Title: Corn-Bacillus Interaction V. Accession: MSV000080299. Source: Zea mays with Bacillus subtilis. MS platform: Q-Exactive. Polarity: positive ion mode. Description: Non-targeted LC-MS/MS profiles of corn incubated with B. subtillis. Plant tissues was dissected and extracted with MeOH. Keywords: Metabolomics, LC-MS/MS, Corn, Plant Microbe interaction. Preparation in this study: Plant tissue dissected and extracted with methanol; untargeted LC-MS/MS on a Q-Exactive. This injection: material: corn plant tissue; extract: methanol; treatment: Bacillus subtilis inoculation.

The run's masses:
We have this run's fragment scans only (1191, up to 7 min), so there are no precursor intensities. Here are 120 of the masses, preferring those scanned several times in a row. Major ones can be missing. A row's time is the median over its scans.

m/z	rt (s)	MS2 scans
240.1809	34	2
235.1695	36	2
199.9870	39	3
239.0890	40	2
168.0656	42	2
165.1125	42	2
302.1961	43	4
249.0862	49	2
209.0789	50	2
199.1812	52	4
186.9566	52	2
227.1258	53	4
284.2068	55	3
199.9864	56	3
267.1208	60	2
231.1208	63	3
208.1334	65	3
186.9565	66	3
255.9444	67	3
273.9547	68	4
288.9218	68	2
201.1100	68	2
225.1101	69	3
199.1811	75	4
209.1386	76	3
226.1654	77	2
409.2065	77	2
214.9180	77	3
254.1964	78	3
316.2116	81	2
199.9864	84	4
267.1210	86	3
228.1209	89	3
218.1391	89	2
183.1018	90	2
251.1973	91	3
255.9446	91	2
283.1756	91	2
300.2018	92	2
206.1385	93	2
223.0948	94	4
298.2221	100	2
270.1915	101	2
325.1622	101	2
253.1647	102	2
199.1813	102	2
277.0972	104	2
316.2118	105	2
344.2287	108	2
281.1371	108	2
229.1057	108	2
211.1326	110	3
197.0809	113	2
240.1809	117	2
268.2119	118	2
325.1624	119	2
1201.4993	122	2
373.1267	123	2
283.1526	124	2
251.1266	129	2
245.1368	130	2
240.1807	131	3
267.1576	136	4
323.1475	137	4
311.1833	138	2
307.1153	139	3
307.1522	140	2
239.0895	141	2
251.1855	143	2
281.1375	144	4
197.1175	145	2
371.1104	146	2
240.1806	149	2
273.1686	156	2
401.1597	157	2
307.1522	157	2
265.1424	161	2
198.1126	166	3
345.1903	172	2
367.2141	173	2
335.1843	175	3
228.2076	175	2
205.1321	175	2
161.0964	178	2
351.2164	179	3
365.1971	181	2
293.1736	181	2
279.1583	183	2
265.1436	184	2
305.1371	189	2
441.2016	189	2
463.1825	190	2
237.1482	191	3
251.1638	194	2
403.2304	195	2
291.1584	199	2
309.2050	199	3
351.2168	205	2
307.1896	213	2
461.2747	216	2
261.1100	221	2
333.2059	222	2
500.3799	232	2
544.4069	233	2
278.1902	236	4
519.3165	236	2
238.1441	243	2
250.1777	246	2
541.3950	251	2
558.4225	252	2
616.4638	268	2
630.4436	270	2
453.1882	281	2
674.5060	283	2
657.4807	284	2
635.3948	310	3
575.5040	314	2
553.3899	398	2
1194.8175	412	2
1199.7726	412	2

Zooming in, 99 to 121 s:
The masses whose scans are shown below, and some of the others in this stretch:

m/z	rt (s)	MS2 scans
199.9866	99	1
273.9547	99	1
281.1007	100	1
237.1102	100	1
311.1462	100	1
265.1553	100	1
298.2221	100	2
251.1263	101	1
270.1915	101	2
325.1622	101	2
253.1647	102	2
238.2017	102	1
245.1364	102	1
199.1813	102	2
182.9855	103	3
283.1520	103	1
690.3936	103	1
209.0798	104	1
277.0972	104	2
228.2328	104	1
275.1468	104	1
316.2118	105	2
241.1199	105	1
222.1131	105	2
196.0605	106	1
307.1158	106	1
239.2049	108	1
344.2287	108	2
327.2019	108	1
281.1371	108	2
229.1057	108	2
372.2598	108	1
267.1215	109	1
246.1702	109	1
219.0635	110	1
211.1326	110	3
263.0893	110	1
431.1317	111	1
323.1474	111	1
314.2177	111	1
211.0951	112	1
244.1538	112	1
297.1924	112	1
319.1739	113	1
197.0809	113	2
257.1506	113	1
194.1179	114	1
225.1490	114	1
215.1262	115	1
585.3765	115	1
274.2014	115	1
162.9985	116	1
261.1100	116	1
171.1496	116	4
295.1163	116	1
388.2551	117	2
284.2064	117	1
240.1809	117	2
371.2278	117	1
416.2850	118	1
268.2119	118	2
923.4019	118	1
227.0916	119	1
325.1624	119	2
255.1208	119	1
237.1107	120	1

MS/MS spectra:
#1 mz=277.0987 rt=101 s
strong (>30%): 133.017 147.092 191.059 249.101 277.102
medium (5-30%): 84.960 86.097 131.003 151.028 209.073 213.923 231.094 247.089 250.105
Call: Neutral losses: CH2O to 247.089, CH2O2 to 231.094. Small ions: 147.092 C9H11N2+.

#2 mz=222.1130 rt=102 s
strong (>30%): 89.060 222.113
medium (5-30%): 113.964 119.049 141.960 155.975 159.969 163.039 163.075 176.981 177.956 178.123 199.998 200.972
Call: Likely formula C12H15NO3 ([M+H]+, ion C12H16NO3+). A better scan would help confirm this.
Assigned peaks:
m/z 119.049 C8H7O+ (C4H9NO2 lost)
m/z 163.039 C9H7O3+ (C3H9N lost)
m/z 163.075 C10H11O2+ (C2H5NO lost)
m/z 178.123 C11H16NO+ (CO2 lost)
m/z 222.113 precursor

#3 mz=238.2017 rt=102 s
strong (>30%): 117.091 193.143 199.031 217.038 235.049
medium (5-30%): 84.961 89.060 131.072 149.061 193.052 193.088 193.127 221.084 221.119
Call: Best ion formula, uncertain: C11H28NO4+. Much of the strong signal is not assigned to this ion.

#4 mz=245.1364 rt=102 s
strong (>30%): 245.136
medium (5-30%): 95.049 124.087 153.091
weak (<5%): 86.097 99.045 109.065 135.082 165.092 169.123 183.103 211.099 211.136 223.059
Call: Small ions: 124.087 C6H10N3+.

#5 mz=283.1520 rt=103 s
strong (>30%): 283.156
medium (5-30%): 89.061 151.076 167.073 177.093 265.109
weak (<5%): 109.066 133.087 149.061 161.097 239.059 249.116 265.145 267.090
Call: Small ions: 89.061 C4H9O2+.

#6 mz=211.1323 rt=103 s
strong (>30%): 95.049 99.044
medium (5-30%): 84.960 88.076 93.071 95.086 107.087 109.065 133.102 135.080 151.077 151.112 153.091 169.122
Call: Best ion formula, uncertain: C12H19O3+. A better scan would help confirm this.
Assigned peaks:
m/z 93.071 C7H9+ (C5H10O3 lost)
m/z 95.049 C6H7O+ (C6H12O2 lost)
m/z 95.086 C7H11+ (C5H8O3 lost)
m/z 99.044 C5H7O2+ (C7H12O lost)
m/z 107.087 C8H11+ (C4H8O3 lost)
m/z 109.065 C7H9O+ (C5H10O2 lost)
m/z 135.080 C9H11O+ (C3H8O2 lost)
m/z 151.112 C10H15O+ (C2H4O2 lost)
m/z 153.091 C9H13O2+ (C3H6O lost)
m/z 169.122 C10H17O2+ (C2H2O lost)

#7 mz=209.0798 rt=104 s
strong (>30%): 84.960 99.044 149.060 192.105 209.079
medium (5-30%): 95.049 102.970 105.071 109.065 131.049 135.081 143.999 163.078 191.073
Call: Best ion formula, uncertain: C9H14NaO4+. This spectrum alone may not be enough to confirm it.

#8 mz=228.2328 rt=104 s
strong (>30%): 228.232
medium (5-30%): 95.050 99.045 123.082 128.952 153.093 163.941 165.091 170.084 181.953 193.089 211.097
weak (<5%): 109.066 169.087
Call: Best ion formula, uncertain: C14H30NO+. A better scan would help confirm this.

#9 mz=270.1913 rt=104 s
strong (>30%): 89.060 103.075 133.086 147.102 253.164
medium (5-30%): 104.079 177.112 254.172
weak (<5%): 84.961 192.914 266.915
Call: C11H24O6, seen as [M+NH4]+; assigned to 2,5,8,11,14-Pentaoxahexadecan-16-ol, COCCOCCOCCOCCOCCO. Likely class: Organooxygen compounds.
Candidates for C11H24O6 [M+NH4]+, with the chance of each:
2,5,8,11,14-Pentaoxahexadecan-16-ol, COCCOCCOCCOCCOCCO: 0.94
other: 0.06
Assigned peaks:
m/z 89.060 C4H9O2+
m/z 103.075 C5H11O2+
m/z 133.086 C6H13O3+
m/z 147.102 C7H15O3+
m/z 177.112 C8H17O4+
m/z 253.164 C11H25O6+ (NH3 lost)

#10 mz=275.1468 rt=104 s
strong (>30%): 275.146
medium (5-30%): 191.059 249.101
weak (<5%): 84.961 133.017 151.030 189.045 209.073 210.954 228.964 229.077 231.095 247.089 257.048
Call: Comes out with scan 9, and the two masses fit one molecule, C11H24O6, as [M+NH4]+ there and [M+Na]+ here. So this ion is probably C11H24NaO6+.

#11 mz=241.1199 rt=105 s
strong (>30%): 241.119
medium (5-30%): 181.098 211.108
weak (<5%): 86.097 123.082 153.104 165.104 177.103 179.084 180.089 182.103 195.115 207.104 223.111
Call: Neutral losses: CH2O2 to 195.115, C2H4O2 to 181.098, CH2O2 + H2O to 177.103. Small ions: 86.097 C5H12N+.

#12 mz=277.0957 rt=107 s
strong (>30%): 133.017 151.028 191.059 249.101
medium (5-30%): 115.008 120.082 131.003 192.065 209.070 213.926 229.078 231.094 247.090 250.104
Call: Reads as calcium adduct ion (CaC11H20NO3Na+).

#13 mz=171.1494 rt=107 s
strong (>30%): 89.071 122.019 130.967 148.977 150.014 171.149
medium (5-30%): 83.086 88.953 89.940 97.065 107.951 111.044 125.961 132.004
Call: Best ion formula, uncertain: C9H19N2O+. This spectrum alone may not be enough to confirm it. Much of the strong signal is not assigned to this ion.

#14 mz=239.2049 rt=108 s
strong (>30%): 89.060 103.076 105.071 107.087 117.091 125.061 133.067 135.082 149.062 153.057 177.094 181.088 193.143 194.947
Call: Unassigned.

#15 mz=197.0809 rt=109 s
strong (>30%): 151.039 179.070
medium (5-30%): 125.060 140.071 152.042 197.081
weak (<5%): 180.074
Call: [M+H]+ of C10H12O4; best candidate, uncertain: beta-Hydroxypropiovanillone, COc1cc(C(=O)CCO)ccc1O. Likely class: Organooxygen compounds.
Candidates for C10H12O4 [M+H]+, with the chance of each:
beta-Hydroxypropiovanillone, COc1cc(C(=O)CCO)ccc1O: 0.57
3-hydroxy-1-(3-hydroxy-4-methoxyphenyl)propan-1-one, COc1ccc(C(=O)CCO)cc1O: 0.03
other: 0.40
Assigned peaks:
m/z 125.060 C7H9O2+ (C3H4O2 lost)
m/z 151.039 C8H7O3+ (C2H6O lost)
m/z 179.070 C10H11O3+ (H2O lost)
m/z 197.081 precursor

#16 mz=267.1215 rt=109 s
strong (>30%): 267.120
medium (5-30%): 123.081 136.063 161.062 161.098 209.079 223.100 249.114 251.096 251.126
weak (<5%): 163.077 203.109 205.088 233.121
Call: Best ion formula, uncertain: C12H20NaO5+. This spectrum alone may not be enough to confirm it.

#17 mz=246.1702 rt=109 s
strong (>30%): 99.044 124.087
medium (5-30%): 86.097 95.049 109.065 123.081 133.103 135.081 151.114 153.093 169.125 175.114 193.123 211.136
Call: Best ion formula, uncertain: C12H24NO4+. A better scan would help confirm this.

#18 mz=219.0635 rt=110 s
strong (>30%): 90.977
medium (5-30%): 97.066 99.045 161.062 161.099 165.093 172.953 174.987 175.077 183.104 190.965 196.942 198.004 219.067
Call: Appears at about the same time as scan 15, and together they fit one molecule, C10H12O4, as [M+H]+ there and [M+Na]+ here. The ion is then C10H12NaO4+.

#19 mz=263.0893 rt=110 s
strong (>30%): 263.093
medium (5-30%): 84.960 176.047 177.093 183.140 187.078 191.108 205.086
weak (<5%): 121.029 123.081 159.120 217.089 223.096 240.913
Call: Unassigned.

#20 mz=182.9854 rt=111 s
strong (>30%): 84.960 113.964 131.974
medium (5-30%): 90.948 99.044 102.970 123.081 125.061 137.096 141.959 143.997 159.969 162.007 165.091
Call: Reads as inorganic or metal-containing ion.

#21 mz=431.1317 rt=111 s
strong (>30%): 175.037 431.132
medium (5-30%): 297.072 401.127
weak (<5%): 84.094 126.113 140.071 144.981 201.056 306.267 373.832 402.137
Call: Small ions: 140.071 C7H10NO2+. Tentative formulas, best first: C18H27N2O6S2+ 0.19.

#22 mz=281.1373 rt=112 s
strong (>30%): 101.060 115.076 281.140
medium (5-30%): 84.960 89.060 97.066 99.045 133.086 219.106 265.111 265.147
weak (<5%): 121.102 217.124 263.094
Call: Small ions: 133.086 C6H13O3+, 115.076 C6H11O2+, 101.060 C5H9O2+, 97.066 C6H9O+, 89.060 C4H9O2+.

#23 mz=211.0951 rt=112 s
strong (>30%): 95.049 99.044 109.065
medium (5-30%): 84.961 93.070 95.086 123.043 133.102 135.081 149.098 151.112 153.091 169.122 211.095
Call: Best ion formula, uncertain: C9H16NaO4+.
Assigned peaks:
m/z 93.070 C7H9+
m/z 95.049 C6H7O+
m/z 95.086 C7H11+ (C2H5NaO4 lost)
m/z 99.044 C5H7O2+ (C4H9NaO2 lost)
m/z 109.065 C7H9O+
m/z 123.043 C7H7O2+
m/z 135.081 C9H11O+
m/z 153.091 C9H13O2+
m/z 211.095 precursor

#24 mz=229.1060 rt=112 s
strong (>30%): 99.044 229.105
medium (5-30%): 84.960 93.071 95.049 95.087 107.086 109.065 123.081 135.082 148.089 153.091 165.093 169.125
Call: Best ion formula, uncertain: C9H18NaO5+. This ion alone may not settle the call.
Assigned peaks:
m/z 93.071 C7H9+
m/z 95.049 C6H7O+
m/z 95.087 C7H11+
m/z 99.044 C5H7O2+
m/z 107.086 C8H11+
m/z 109.065 C7H9O+
m/z 123.081 C8H11O+
m/z 153.091 C9H13O2+
m/z 229.105 precursor

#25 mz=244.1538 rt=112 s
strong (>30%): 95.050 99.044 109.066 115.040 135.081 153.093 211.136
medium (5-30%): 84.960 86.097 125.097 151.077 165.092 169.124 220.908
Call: Small ions: 99.044 C5H7O2+, 95.050 C6H7O+, 86.097 C5H12N+.

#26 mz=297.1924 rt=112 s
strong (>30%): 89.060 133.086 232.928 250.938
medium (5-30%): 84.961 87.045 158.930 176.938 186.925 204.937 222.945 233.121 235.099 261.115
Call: Likely formula C13H28O7 ([M+H]+, ion C13H29O7+). Much of the strong signal is not assigned to this ion.

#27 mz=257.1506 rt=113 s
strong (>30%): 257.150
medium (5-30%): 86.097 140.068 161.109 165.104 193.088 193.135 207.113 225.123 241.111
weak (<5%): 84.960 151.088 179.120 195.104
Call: Neutral losses: CH4O to 225.123, CH2O2 + H2O to 193.135.

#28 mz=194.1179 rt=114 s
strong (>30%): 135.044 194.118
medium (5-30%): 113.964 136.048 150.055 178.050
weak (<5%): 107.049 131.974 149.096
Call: Likely formula C11H15NO2 ([M+H]+, ion C11H16NO2+).
Assigned peaks:
m/z 107.049 C7H7O+ (C4H9NO lost)
m/z 135.044 C8H7O2+ (C3H9N lost)
m/z 149.096 C10H13O+ (CH3NO lost)
m/z 150.055 C8H8NO2+ (C3H8 lost)
m/z 194.118 precursor

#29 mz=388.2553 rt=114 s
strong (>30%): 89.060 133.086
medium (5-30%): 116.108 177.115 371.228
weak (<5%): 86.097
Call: [M+NH4]+ of C16H34O9, probably Octaethylene glycol, OCCOCCOCCOCCOCCOCCOCCOCCO. Likely class: Organooxygen compounds.
Candidates for C16H34O9 [M+NH4]+, with the chance of each:
Octaethylene glycol, OCCOCCOCCOCCOCCOCCOCCOCCO: 0.89
other: 0.11
Assigned peaks:
m/z 89.060 C4H9O2+
m/z 133.086 C6H13O3+
m/z 177.115 C11H15NO+•
m/z 371.228 C16H35O9+ (NH3 lost)

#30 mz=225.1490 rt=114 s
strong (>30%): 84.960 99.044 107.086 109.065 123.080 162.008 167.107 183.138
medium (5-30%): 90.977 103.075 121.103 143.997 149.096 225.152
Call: Likely formula C13H20O3 ([M+H]+, ion C13H21O3+).
Assigned peaks:
m/z 99.044 C5H7O2+ (C8H14O lost)
m/z 103.075 C5H11O2+ (C8H10O lost)
m/z 107.086 C8H11+ (C5H10O3 lost)
m/z 109.065 C7H9O+ (C6H12O2 lost)
m/z 123.080 C8H11O+ (C5H10O2 lost)
m/z 149.096 C10H13O+ (C3H8O2 lost)
m/z 167.107 C10H15O2+ (C3H6O lost)
m/z 183.138 C11H19O2+ (C2H2O lost)

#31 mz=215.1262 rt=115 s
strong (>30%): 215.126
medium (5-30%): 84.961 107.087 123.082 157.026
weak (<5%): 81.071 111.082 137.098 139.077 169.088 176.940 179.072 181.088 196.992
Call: Best ion formula, uncertain: C9H20NaO4+. This ion alone may not settle the call.

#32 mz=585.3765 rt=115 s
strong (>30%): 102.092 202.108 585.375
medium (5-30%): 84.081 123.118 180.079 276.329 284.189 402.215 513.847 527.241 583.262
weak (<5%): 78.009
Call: Best ion formula, uncertain: C30H53N2O9+.
Candidates for C30H52N2O9 [M+H]+, with the chance of each:
CC1(C)CC(OC(=O)CCC(=O)OC2CC(C)(C)N(CCOC(=O)CCC(=O)O)C(C)(C)C2)CC(C)(C)N1CCO (in silico): 0.10
other: 0.90
Assigned peaks:
m/z 84.081 C5H10N+
m/z 102.092 C5H12NO+
m/z 202.108 C9H16NO4+
m/z 585.375 precursor

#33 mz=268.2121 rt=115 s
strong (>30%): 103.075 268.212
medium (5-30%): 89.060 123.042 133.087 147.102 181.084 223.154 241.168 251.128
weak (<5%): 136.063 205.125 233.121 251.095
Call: Likely formula C12H26O5 ([M+NH4]+, ion C12H30NO5+). Likely class: Organooxygen compounds.
Candidates for C12H26O5 [M+NH4]+, with the chance of each:
1-[2-[2-[2-(2-methoxyethoxy)ethoxy]ethoxy]ethoxy]propane, CCCOCCOCCOCCOCCOC: 0.15
other: 0.85
Assigned peaks:
m/z 89.060 C4H9O2+
m/z 103.075 C5H11O2+
m/z 147.102 C7H15O3+
m/z 223.154 C10H23O5+ (C2H7N lost)
m/z 268.212 precursor

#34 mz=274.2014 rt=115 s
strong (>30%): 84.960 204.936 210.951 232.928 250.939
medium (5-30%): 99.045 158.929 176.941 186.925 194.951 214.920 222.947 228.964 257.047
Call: Reads as inorganic or metal-containing ion.

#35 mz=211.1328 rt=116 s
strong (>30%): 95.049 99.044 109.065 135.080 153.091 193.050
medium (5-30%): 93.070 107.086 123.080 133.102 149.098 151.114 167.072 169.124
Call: Likely formula C12H18O3 ([M+H]+, ion C12H19O3+). A better scan would help confirm this.
Candidates for C12H18O3 [M+H]+, with the chance of each:
Jasmonic acid, CCC=CCC1C(=O)CCC1CC(=O)O: 0.04
1-cyclohexylhexane-1,2,5-trione, CC(=O)CCC(=O)C(=O)C1CCCCC1: 0.03
other: 0.93
Assigned peaks:
m/z 93.070 C7H9+ (C5H10O3 lost)
m/z 95.049 C6H7O+ (C6H12O2 lost)
m/z 99.044 C5H7O2+ (C7H12O lost)
m/z 107.086 C8H11+ (C4H8O3 lost)
m/z 109.065 C7H9O+ (C5H10O2 lost)
m/z 123.080 C8H11O+ (C4H8O2 lost)
m/z 135.080 C9H11O+ (C3H8O2 lost)
m/z 153.091 C9H13O2+ (C3H6O lost)

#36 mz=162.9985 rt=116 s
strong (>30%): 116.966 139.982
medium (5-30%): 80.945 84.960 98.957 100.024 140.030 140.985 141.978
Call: Reads as inorganic or metal-containing ion.

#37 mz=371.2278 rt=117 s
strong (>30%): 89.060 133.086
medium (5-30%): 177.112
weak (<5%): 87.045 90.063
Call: Appears at about the same time as scan 29, and together they fit one molecule, C16H34O9, as [M+NH4]+ there and [M+H]+ here. C16H34O9, seen as [M+H]+; assigned to Octaethylene glycol, OCCOCCOCCOCCOCCOCCOCCOCCO. Likely class: Organooxygen compounds.
Candidates for C16H34O9 [M+H]+, with the chance of each:
Octaethylene glycol, OCCOCCOCCOCCOCCOCCOCCOCCO: 0.92
other: 0.08
Assigned peaks:
m/z 87.045 C4H7O2+
m/z 89.060 C4H9O2+
m/z 133.086 C6H13O3+
m/z 177.112 C8H17O4+ (C8H18O5 lost)

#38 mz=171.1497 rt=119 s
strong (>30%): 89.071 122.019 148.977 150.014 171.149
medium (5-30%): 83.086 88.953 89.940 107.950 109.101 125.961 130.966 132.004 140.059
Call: Best ion formula, uncertain: C9H19N2O+. Possibly formed in the source. Much of the strong signal is not assigned to this ion.

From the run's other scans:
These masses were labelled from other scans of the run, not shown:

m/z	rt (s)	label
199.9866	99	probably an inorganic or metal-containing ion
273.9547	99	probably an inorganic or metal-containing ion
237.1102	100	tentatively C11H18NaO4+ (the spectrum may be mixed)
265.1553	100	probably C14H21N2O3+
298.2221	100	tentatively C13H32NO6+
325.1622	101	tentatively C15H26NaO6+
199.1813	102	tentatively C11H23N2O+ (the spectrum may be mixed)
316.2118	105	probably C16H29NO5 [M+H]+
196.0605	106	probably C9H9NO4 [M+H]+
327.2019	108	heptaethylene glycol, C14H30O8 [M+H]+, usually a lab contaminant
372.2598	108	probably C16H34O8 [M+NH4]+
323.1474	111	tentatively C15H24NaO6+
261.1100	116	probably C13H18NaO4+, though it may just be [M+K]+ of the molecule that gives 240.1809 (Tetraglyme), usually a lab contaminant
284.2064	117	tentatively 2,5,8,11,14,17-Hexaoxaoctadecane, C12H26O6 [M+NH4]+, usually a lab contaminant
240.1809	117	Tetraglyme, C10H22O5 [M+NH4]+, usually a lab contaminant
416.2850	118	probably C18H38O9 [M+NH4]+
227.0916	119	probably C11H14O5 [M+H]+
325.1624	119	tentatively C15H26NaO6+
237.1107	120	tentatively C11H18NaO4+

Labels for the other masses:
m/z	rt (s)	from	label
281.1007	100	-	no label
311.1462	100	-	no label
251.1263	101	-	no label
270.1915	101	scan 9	2,5,8,11,14-Pentaoxahexadecan-16-ol, C11H24O6 [M+NH4]+, usually a lab contaminant
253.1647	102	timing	probably [M+H]+ of the molecule that gives 270.1915 (2,5,8,11,14-Pentaoxahexadecan-16-ol), usually a lab contaminant
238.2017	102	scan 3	tentatively C11H28NO4+ (the spectrum may be mixed)
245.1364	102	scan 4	no label
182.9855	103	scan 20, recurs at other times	probably an inorganic or metal-containing ion (perhaps background, or a peak's tail)
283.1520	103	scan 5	no label
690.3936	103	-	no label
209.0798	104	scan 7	tentatively C9H14NaO4+
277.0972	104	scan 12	probably a calcium adduct ion
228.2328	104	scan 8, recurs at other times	tentatively C14H30NO+ (perhaps background, or a peak's tail)
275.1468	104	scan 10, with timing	probably [M+Na]+ of the molecule that gives 270.1915 (2,5,8,11,14-Pentaoxahexadecan-16-ol), usually a lab contaminant
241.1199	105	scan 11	no label
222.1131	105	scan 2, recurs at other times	probably C12H15NO3 [M+H]+ (perhaps background, or a peak's tail)
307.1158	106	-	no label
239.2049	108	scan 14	no label
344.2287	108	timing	probably [M+NH4]+ of the molecule that gives 327.2019 (heptaethylene glycol), usually a lab contaminant
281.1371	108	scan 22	no label
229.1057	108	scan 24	tentatively C9H18NaO5+
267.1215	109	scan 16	tentatively C12H20NaO5+
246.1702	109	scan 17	tentatively C12H24NO4+
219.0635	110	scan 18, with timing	probably [M+Na]+ of the molecule that gives 197.0809 (tentatively beta-Hydroxypropiovanillone)
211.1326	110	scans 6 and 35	probably C12H18O3 [M+H]+
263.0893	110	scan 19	no label
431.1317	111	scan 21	no label
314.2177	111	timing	probably [M+NH4]+ of the molecule that gives 297.1924 (C13H28O7)
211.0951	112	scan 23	tentatively C9H16NaO4+
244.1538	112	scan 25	no label
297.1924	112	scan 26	probably C13H28O7 [M+H]+ (the spectrum may be mixed)
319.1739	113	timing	probably [M+Na]+ of the molecule that gives 297.1924 (C13H28O7)
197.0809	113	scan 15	tentatively beta-Hydroxypropiovanillone, C10H12O4 [M+H]+
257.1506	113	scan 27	no label
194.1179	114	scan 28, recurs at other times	probably C11H15NO2 [M+H]+ (perhaps background, or a peak's tail)
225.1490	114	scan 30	probably C13H20O3 [M+H]+
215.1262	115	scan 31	tentatively C9H20NaO4+
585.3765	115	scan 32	tentatively C30H53N2O9+
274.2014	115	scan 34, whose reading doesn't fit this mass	no label
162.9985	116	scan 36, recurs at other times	probably an inorganic or metal-containing ion (perhaps background, or a peak's tail)
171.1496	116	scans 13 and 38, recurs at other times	tentatively C9H19N2O+ (the spectrum may be mixed) (perhaps background, or a peak's tail)
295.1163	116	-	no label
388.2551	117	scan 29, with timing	probably [M+NH4]+ of the molecule that gives 371.2278 (Octaethylene glycol), usually a lab contaminant
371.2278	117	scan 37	Octaethylene glycol, C16H34O9 [M+H]+, usually a lab contaminant
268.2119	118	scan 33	probably C12H26O5 [M+NH4]+
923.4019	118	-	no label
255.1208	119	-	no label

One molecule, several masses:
- At 101 s, 3 masses probably come from one molecule, 2,5,8,11,14-Pentaoxahexadecan-16-ol (C11H24O6), usually a lab contaminant: 270.1915 [M+NH4]+, 253.1647 [M+H]+ and 275.1468 [M+Na]+.
- At 108 s, 2 masses probably come from one molecule, heptaethylene glycol (C14H30O8), usually a lab contaminant: 327.2019 [M+H]+ and 344.2287 [M+NH4]+.
- At 112 s, 3 masses probably come from one molecule, C13H28O7: 297.1924 [M+H]+, 319.1739 [M+Na]+ and 314.2177 [M+NH4]+.
- At 113 s, 2 masses probably come from one molecule, tentatively beta-Hydroxypropiovanillone (C10H12O4): 197.0809 [M+H]+ and 219.0635 [M+Na]+.
- At 117 s, 2 masses probably come from one molecule, Octaethylene glycol (C16H34O9), usually a lab contaminant: 371.2278 [M+H]+ and 388.2551 [M+NH4]+.